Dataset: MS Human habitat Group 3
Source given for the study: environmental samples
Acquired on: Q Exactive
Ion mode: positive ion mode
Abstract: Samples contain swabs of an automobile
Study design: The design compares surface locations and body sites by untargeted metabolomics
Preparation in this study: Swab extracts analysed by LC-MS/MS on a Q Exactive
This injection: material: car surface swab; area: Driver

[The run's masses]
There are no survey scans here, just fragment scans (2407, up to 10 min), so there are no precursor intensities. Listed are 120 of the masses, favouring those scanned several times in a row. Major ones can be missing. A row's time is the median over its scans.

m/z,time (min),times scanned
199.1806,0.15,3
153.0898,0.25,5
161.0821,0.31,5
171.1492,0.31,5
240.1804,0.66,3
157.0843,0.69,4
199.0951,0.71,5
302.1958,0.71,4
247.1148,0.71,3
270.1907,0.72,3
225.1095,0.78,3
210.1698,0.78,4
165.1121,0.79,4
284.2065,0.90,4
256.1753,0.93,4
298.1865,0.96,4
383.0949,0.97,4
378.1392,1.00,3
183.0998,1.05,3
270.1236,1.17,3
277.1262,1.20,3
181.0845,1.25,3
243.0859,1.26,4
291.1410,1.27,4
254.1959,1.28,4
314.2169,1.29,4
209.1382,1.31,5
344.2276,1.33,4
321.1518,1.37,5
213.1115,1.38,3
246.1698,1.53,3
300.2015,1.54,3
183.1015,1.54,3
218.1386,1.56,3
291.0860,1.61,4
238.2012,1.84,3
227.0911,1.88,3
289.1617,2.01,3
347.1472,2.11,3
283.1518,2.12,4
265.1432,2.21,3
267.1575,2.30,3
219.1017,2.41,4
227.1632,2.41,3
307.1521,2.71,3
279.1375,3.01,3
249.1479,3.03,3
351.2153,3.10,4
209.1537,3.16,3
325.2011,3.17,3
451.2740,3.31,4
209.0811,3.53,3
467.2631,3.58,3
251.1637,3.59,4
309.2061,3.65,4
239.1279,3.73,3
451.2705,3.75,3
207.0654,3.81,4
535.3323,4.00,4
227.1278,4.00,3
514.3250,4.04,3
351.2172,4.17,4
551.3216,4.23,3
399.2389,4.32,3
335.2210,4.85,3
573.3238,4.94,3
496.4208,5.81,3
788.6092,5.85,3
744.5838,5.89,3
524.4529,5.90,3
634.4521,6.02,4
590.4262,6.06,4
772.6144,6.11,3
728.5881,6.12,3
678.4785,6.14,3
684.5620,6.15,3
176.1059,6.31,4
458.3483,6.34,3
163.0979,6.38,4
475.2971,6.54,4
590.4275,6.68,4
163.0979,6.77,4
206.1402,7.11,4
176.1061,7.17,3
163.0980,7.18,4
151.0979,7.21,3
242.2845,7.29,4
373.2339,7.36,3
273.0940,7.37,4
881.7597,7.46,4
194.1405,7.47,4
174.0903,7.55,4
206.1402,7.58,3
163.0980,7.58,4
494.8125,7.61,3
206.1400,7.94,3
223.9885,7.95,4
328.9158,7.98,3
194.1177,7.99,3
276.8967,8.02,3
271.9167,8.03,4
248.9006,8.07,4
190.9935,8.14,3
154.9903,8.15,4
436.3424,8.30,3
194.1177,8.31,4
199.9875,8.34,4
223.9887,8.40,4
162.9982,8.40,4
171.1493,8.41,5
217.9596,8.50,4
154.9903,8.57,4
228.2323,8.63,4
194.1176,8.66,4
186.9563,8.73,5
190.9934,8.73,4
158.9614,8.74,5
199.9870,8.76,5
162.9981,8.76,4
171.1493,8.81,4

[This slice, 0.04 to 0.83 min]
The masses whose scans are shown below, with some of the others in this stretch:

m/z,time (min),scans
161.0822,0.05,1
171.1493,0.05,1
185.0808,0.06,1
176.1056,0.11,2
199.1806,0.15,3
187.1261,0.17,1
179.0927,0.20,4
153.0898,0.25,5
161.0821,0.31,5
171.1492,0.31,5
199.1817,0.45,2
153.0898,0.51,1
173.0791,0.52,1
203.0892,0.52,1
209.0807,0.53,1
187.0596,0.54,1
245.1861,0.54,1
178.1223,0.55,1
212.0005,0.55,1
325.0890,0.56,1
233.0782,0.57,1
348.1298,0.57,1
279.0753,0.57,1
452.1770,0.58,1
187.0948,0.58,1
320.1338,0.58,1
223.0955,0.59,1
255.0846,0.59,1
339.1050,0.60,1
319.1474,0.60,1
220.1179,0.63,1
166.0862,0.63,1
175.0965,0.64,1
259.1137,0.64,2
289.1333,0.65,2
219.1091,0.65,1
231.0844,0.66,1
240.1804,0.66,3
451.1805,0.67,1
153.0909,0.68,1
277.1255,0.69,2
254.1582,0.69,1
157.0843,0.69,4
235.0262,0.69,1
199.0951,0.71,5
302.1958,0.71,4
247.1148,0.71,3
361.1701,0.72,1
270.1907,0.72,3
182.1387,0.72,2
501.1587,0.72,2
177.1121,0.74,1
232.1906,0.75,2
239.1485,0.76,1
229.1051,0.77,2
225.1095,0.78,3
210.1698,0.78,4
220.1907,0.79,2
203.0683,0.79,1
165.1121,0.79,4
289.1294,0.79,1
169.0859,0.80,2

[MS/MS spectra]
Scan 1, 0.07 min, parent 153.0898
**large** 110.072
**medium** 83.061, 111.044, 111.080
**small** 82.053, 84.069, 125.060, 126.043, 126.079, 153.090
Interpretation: Ion C9H13O2+, likely [M+H]+ of C9H12O2; structure open.

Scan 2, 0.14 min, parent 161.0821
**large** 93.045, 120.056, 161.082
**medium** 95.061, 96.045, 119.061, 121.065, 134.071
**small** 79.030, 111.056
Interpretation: The ion is C8H9N4+.
Fragment ions: 161.082: C8H9N4+ precursor; 134.071: C7H8N3+ loss of HCN; 121.065: C6H7N3+•; 120.056: C6H6N3+ loss of C2H3N; 119.061: C7H7N2+ loss of CH2N2; 95.061: C5H7N2+ loss of C3H2N2; 93.045: C5H5N2+ loss of C3H4N2; 79.030: C4H3N2+ loss of C4H6N2

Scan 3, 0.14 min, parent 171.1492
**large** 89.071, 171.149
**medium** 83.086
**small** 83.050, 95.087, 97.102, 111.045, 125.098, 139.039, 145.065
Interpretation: Ion C9H19N2O+, likely [M+H]+ of C9H18N2O; structure open.
Fragment ions: 171.149: C9H19N2O+ precursor; 89.071: C3H9N2O+ loss of C6H10; 83.086: C6H11+ loss of C3H8N2O
Ranked candidates for C9H18N2O [M+H]+: 3-Cyclohexyl-1,1-dimethylurea, CN(C)C(=O)NC1CCCCC1 0.25; 1-Cyclohexyl-3-ethylurea, CCNC(=O)NC1CCCCC1 0.05; none of these 0.70

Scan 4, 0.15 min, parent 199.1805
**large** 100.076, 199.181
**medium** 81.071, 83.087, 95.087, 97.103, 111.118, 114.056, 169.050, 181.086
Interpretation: Best ion formula, uncertain: C11H23N2O+. The call may need more than this one scan.

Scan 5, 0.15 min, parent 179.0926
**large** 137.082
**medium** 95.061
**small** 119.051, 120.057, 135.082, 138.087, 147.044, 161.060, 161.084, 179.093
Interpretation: Best ion formula, uncertain: C8H11N4O+. This scan alone may not settle the call.
Fragment ions: 179.093: C8H11N4O+ precursor; 137.082: C6H9N4+ loss of C2H2O; 95.061: C5H7N2+ loss of C3H4N2O

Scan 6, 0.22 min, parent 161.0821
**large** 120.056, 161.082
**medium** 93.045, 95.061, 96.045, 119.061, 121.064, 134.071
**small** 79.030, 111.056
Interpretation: The ion is C8H9N4+.
Fragment ions: 161.082: C8H9N4+ precursor; 134.071: C7H8N3+ loss of HCN; 121.064: C6H7N3+•; 120.056: C6H6N3+ loss of C2H3N; 119.061: C7H7N2+ loss of CH2N2; 95.061: C5H7N2+ loss of C3H2N2; 93.045: C5H5N2+ loss of C3H4N2; 79.030: C4H3N2+ loss of C4H6N2

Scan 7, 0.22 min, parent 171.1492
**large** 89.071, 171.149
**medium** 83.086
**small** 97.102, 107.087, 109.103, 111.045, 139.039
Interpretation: Ion C9H19N2O+, likely [M+H]+ of C9H18N2O; structure open.
Fragment ions: 171.149: C9H19N2O+ precursor; 107.087: C8H11+; 97.102: C7H13+ loss of C2H6N2O; 89.071: C3H9N2O+ loss of C6H10; 83.086: C6H11+ loss of C3H8N2O
Ranked candidates for C9H18N2O [M+H]+: 3-Cyclohexyl-1,1-dimethylurea, CN(C)C(=O)NC1CCCCC1 0.25; 1-Cyclohexyl-3-ethylurea, CCNC(=O)NC1CCCCC1 0.05; none of these 0.70

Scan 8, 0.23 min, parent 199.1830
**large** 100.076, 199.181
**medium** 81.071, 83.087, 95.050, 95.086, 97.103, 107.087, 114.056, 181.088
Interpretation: Unknown.

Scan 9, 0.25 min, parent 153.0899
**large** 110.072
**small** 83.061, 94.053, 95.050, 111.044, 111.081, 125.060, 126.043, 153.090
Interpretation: Ion C9H13O2+, likely [M+H]+ of C9H12O2; structure open.

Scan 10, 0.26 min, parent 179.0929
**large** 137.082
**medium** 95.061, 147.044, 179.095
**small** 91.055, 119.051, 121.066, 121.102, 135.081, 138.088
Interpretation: Best ion formula, uncertain: C8H11N4O+. This scan alone may not settle the call.
Fragment ions: 179.095: C8H11N4O+ precursor; 137.082: C6H9N4+ loss of C2H2O; 95.061: C5H7N2+ loss of C3H4N2O

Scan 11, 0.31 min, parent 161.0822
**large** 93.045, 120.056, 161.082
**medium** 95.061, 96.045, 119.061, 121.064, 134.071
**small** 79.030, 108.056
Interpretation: The ion is C8H9N4+.
Fragment ions: 161.082: C8H9N4+ precursor; 134.071: C7H8N3+ loss of HCN; 121.064: C6H7N3+•; 120.056: C6H6N3+ loss of C2H3N; 119.061: C7H7N2+ loss of CH2N2; 108.056: C5H6N3+ loss of C3H3N; 95.061: C5H7N2+ loss of C3H2N2; 93.045: C5H5N2+ loss of C3H4N2; 79.030: C4H3N2+ loss of C4H6N2

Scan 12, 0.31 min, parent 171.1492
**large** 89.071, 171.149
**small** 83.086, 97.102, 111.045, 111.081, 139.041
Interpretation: Ion C9H19N2O+, likely [M+H]+ of C9H18N2O; structure open.
Fragment ions: 171.149: C9H19N2O+ precursor; 111.081: C7H11O+ loss of C2H8N2; 89.071: C3H9N2O+ loss of C6H10; 83.086: C6H11+ loss of C3H8N2O
Ranked candidates for C9H18N2O [M+H]+: 3-Cyclohexyl-1,1-dimethylurea, CN(C)C(=O)NC1CCCCC1 0.25; 1-Cyclohexyl-3-ethylurea, CCNC(=O)NC1CCCCC1 0.05; none of these 0.70

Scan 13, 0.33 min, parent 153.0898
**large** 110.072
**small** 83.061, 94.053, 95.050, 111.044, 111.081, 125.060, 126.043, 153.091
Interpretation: Ion C9H13O2+, likely [M+H]+ of C9H12O2; structure open.

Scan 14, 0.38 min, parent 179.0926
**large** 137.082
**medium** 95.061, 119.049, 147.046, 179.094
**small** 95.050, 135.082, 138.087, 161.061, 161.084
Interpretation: Best ion formula, uncertain: C8H11N4O+. This scan alone may not settle the call.
Fragment ions: 179.094: C8H11N4O+ precursor; 137.082: C6H9N4+ loss of C2H2O; 95.061: C5H7N2+ loss of C3H4N2O

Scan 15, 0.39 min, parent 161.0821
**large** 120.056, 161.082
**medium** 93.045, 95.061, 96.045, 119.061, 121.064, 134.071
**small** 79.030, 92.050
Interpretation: The ion is C8H9N4+.
Fragment ions: 161.082: C8H9N4+ precursor; 134.071: C7H8N3+ loss of HCN; 121.064: C6H7N3+•; 120.056: C6H6N3+ loss of C2H3N; 119.061: C7H7N2+ loss of CH2N2; 95.061: C5H7N2+ loss of C3H2N2; 93.045: C5H5N2+ loss of C3H4N2; 92.050: C6H6N+ loss of C2H3N3; 79.030: C4H3N2+ loss of C4H6N2

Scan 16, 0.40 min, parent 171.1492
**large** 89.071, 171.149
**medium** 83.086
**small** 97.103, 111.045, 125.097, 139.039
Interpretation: Ion C9H19N2O+, likely [M+H]+ of C9H18N2O; structure open.
Fragment ions: 171.149: C9H19N2O+ precursor; 89.071: C3H9N2O+ loss of C6H10; 83.086: C6H11+ loss of C3H8N2O
Ranked candidates for C9H18N2O [M+H]+: 3-Cyclohexyl-1,1-dimethylurea, CN(C)C(=O)NC1CCCCC1 0.25; 1-Cyclohexyl-3-ethylurea, CCNC(=O)NC1CCCCC1 0.05; none of these 0.70

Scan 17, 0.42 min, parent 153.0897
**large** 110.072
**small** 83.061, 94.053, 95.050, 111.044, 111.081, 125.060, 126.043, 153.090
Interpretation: Ion C9H13O2+, likely [M+H]+ of C9H12O2; structure open.

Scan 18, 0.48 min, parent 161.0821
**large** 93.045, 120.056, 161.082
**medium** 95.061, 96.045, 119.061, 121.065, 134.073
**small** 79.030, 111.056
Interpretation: The ion is C8H9N4+.
Fragment ions: 161.082: C8H9N4+ precursor; 121.065: C6H7N3+•; 120.056: C6H6N3+ loss of C2H3N; 119.061: C7H7N2+ loss of CH2N2; 95.061: C5H7N2+ loss of C3H2N2; 93.045: C5H5N2+ loss of C3H4N2

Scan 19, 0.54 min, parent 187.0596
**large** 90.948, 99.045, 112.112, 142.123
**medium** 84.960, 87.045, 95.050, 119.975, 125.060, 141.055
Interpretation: Losses from the precursor: CH2O2 to 141.055. By mass alone: 141.055 C7H9O3+, 125.060 C7H9O2+, 99.045 C5H7O2+, 95.050 C6H7O+, 87.045 C4H7O2+.

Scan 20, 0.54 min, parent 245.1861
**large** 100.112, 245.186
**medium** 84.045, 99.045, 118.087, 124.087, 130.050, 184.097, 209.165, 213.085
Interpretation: Best ion formula, uncertain: C12H25N2O3+.
Fragment ions: 245.186: C12H25N2O3+ precursor; 209.165: C12H21N2O+ loss of 2 H2O; 130.050: C5H8NO3+; 118.087: C5H12NO2+; 100.112: C6H14N+; 99.045: C5H7O2+; 84.045: C4H6NO+

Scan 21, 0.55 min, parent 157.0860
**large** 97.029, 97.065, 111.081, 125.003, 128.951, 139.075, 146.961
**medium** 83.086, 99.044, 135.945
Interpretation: Ion C8H13O3+, likely [M+H]+ of C8H12O3; structure open.

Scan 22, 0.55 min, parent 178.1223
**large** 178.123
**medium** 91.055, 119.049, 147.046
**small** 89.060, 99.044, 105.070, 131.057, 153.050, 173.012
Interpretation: Ion C11H16NO+, likely [M+H]+ of C11H15NO; structure open.

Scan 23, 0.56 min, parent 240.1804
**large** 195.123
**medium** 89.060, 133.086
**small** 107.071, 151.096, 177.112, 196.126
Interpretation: Likely 3,6,9,12-Tetraoxatetradecan-1-ol, CCOCCOCCOCCOCCO (C10H22O5, [M+NH4]+). Likely class: Organooxygen compounds.
Fragment ions: 195.123: C8H19O5+ loss of C2H7N; 177.112: C8H17O4+; 151.096: C6H15O4+ loss of C4H11NO; 107.071: C4H11O3+; 89.060: C4H9O2+
Ranked candidates for C10H22O5 [M+NH4]+: 3,6,9,12-Tetraoxatetradecan-1-ol, CCOCCOCCOCCOCCO 0.73; none of these 0.27

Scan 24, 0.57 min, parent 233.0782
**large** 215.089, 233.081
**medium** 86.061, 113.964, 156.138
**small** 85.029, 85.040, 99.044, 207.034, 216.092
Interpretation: Best ion formula, uncertain: C11H14NaO4+. This scan alone may not settle the call.

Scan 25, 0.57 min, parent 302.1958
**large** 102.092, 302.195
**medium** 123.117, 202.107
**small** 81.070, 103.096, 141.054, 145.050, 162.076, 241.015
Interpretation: Ion C15H28NO5+, likely [M+H]+ of C15H27NO5; structure open.
Fragment ions: 302.195: C15H28NO5+ precursor; 202.107: C9H16NO4+; 162.076: C6H12NO4+; 145.050: C6H9O4+; 141.054: C7H9O3+; 123.117: C9H15+; 102.092: C5H12NO+; 81.070: C6H9+

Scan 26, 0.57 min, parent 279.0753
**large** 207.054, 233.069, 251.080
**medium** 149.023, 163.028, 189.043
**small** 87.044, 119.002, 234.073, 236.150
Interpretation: Losses from the precursor: CO to 251.080, CH2O2 to 233.069. By mass alone: 87.044 C4H7O2+.

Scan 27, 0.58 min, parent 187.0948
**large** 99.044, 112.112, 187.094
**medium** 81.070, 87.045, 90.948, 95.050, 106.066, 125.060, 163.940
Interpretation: By mass alone: 125.060 C7H9O2+, 106.066 C7H8N+.

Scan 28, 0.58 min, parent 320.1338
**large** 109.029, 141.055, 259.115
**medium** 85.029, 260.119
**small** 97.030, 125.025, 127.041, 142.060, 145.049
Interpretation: Ion C13H22NO8+, likely [M+NH4]+ of C13H18O8; structure open. Likely class: Organooxygen compounds. This scan alone may not settle the call.
Fragment ions: 145.049: C6H9O4+; 141.055: C7H9O3+; 109.029: C6H5O2+; 85.029: C4H5O2+
Ranked candidates for C13H18O8 [M+NH4]+: Methoxybenzenediol + O-Hex, COc1cc(O)ccc1OC1OC(CO)C(O)C(O)C1O 0.23; COc1cc(O)cc(OC2OC(CO)C(O)C(O)C2O)c1 0.12; Tachioside, COc1cc(OC2OC(CO)C(O)C(O)C2O)ccc1O 0.11; COc1ccc(O)c(OC2OC(CO)C(O)C(O)C2O)c1 0.06; COc1c(O)cccc1OC1OC(CO)C(O)C(O)C1O 0.06; none of these 0.42

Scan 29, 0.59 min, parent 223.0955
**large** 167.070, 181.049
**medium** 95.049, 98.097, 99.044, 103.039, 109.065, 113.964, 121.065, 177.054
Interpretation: Best ion formula, uncertain: C12H15O4+.

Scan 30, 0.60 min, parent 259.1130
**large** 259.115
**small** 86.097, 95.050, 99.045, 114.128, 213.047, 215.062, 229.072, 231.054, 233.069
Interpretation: By mass alone: 114.128 C7H16N+, 99.045 C5H7O2+, 86.097 C5H12N+.

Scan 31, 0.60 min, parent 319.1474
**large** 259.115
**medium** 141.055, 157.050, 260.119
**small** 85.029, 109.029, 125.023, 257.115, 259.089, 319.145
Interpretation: By mass alone: 109.029 C6H5O2+, 85.029 C4H5O2+.

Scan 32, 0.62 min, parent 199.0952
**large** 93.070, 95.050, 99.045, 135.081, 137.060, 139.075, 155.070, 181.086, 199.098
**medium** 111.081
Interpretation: Ion C10H15O4+, likely [M+H]+ of C10H14O4; structure open.
Fragment ions: 199.098: C10H15O4+ precursor; 181.086: C10H13O3+ loss of H2O; 155.070: C8H11O3+ loss of C2H4O; 139.075: C8H11O2+ loss of C2H4O2; 137.060: C8H9O2+ loss of C2H6O2; 111.081: C7H11O+ loss of C3H4O3; 99.045: C5H7O2+; 95.050: C6H7O+; 93.070: C7H9+

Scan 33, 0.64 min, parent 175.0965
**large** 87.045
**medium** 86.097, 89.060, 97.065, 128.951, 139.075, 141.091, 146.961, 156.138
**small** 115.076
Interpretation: Losses from the precursor: 2 H2O to 139.075, C2H4O2 to 115.076. By mass alone: 115.076 C6H11O2+, 97.065 C6H9O+, 89.060 C4H9O2+, 87.045 C4H7O2+.

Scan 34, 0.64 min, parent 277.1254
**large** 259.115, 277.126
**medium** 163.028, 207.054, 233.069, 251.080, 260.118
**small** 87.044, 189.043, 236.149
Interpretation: Losses from the precursor: H2O to 259.115. By mass alone: 87.044 C4H7O2+.

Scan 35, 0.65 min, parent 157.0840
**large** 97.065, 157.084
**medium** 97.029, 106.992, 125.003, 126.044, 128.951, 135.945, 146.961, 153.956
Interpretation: Best ion formula, uncertain: C6H14NaO3+. The call may need more than this one scan. Some main peaks are unassigned, so the spectrum may be mixed.

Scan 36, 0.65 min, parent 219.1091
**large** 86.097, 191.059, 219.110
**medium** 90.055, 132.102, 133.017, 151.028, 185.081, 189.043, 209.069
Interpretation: By mass alone: 90.055 C3H8NO2+, 86.097 C5H12N+.

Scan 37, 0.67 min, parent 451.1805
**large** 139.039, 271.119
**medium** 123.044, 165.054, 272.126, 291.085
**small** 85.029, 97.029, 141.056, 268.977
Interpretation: Losses from the precursor: C6H12O6 to 271.119. By mass alone: 139.039 C7H7O3+, 123.044 C7H7O2+, 97.029 C5H5O2+.

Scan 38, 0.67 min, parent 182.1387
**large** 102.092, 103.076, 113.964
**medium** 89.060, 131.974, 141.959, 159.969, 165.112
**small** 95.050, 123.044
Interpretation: The ion is C7H20NO4+.
Fragment ions: 165.112: C7H17O4+ loss of NH3; 103.076: C5H11O2+; 95.050: C6H7O+; 89.060: C4H9O2+

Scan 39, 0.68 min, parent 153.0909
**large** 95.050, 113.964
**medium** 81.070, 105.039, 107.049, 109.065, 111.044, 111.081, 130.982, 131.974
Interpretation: The ion is C9H13O2+.
Fragment ions: 111.081: C7H11O+ loss of C2H2O; 111.044: C6H7O2+ loss of C3H6; 109.065: C7H9O+ loss of C2H4O; 107.049: C7H7O+ loss of C2H6O; 95.050: C6H7O+ loss of C3H6O; 81.070: C6H9+ loss of C3H4O2

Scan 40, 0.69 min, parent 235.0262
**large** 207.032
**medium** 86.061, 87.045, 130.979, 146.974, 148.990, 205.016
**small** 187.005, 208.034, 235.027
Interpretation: Probably not a sample metabolite as such: iron adduct ion, FeC7H15O5+.

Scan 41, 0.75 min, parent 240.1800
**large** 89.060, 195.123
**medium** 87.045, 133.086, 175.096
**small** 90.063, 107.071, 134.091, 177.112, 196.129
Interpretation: Tentatively 3,6,9,12-Tetraoxatetradecan-1-ol, CCOCCOCCOCCOCCO (C10H22O5, [M+NH4]+). Likely class: Organooxygen compounds.
Fragment ions: 195.123: C8H19O5+ loss of C2H7N; 177.112: C8H17O4+; 107.071: C4H11O3+; 89.060: C4H9O2+; 87.045: C4H7O2+
Ranked candidates for C10H22O5 [M+NH4]+: 3,6,9,12-Tetraoxatetradecan-1-ol, CCOCCOCCOCCOCCO 0.70; none of these 0.30

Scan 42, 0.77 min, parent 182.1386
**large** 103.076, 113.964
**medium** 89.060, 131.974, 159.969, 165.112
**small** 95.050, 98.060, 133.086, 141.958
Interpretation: Tentatively Triethylene glycol monomethyl ether, COCCOCCOCCO (C7H16O4, [M+NH4]+).
Fragment ions: 165.112: C7H17O4+ loss of NH3; 133.086: C6H13O3+; 103.076: C5H11O2+; 95.050: C6H7O+; 89.060: C4H9O2+
Ranked candidates for C7H16O4 [M+NH4]+: Triethylene glycol monomethyl ether, COCCOCCOCCO 0.65; none of these 0.35

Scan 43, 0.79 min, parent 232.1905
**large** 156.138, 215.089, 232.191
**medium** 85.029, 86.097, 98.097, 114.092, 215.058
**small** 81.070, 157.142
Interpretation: Ion C12H26NO3+, likely [M+H]+ of C12H25NO3; structure open.
Fragment ions: 232.191: C12H26NO3+ precursor; 156.138: C9H18NO+ loss of C3H8O2; 114.092: C6H12NO+; 98.097: C6H12N+; 86.097: C5H12N+; 85.029: C4H5O2+; 81.070: C6H9+

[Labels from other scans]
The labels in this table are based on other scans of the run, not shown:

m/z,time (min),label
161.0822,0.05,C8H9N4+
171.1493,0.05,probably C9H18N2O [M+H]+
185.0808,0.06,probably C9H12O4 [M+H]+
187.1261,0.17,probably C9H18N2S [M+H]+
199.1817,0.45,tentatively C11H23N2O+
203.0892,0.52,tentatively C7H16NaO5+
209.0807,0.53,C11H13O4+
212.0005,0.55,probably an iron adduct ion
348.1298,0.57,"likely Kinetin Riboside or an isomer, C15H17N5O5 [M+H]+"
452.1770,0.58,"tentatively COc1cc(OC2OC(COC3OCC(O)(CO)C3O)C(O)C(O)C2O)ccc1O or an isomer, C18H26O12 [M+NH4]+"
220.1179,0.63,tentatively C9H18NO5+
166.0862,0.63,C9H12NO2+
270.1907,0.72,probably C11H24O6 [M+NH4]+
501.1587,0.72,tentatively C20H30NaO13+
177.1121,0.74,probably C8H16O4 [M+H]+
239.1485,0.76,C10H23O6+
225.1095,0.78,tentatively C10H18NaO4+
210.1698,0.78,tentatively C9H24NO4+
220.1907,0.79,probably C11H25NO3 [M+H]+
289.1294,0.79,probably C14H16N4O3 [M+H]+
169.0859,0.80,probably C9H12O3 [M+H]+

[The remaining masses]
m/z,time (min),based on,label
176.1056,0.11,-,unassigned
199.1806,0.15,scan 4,tentatively C11H23N2O+
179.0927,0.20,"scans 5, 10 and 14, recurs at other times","tentatively C8H11N4O+ (perhaps background, or a peak's tail)"
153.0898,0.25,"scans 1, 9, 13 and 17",probably C9H12O2 [M+H]+
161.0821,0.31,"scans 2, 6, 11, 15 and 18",C8H9N4+
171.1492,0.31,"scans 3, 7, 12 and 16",probably C9H18N2O [M+H]+
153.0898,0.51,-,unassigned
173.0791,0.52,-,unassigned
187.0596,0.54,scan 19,unassigned
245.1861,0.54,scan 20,tentatively C12H25N2O3+
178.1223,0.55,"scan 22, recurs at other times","probably C11H15NO [M+H]+ (perhaps background, or a peak's tail)"
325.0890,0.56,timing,probably [M+Na]+ of the molecule that gives 320.1338 (C13H18O8)
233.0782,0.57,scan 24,tentatively C11H14NaO4+
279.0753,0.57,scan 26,unassigned
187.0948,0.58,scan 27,unassigned
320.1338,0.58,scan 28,probably C13H18O8 [M+NH4]+
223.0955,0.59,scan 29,tentatively C12H15O4+
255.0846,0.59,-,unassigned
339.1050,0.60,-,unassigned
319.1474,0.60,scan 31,unassigned
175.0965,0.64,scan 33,unassigned
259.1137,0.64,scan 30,unassigned
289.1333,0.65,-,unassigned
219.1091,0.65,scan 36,unassigned
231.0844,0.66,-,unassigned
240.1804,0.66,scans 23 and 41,"likely 3,6,9,12-Tetraoxatetradecan-1-ol, C10H22O5 [M+NH4]+, usually a lab contaminant"
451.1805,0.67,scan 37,unassigned
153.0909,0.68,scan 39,C9H13O2+
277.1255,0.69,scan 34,unassigned
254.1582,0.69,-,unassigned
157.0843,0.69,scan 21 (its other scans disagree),probably C8H12O3 [M+H]+
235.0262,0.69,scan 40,probably an iron adduct ion
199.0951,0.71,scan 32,probably C10H14O4 [M+H]+
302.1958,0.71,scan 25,probably C15H27NO5 [M+H]+
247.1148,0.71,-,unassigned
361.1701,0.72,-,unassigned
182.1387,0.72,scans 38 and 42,"tentatively Triethylene glycol monomethyl ether, C7H16O4 [M+NH4]+, usually a lab contaminant"
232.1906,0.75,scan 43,probably C12H25NO3 [M+H]+
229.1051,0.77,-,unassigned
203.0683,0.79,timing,"probably [M+K]+ of the molecule that gives 182.1387 (tentatively Triethylene glycol monomethyl ether), usually a lab contaminant"
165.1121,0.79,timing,"probably [M+H]+ of the molecule that gives 182.1387 (tentatively Triethylene glycol monomethyl ether), usually a lab contaminant"

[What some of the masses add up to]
- At 0.58 min, 2 masses probably come from one molecule, C13H18O8: 320.1338 [M+NH4]+ and 325.0890 [M+Na]+.
- At 0.72 min, 3 masses probably come from one molecule, tentatively Triethylene glycol monomethyl ether (C7H16O4), usually a lab contaminant: 182.1387 [M+NH4]+, 165.1121 [M+H]+ and 203.0683 [M+K]+.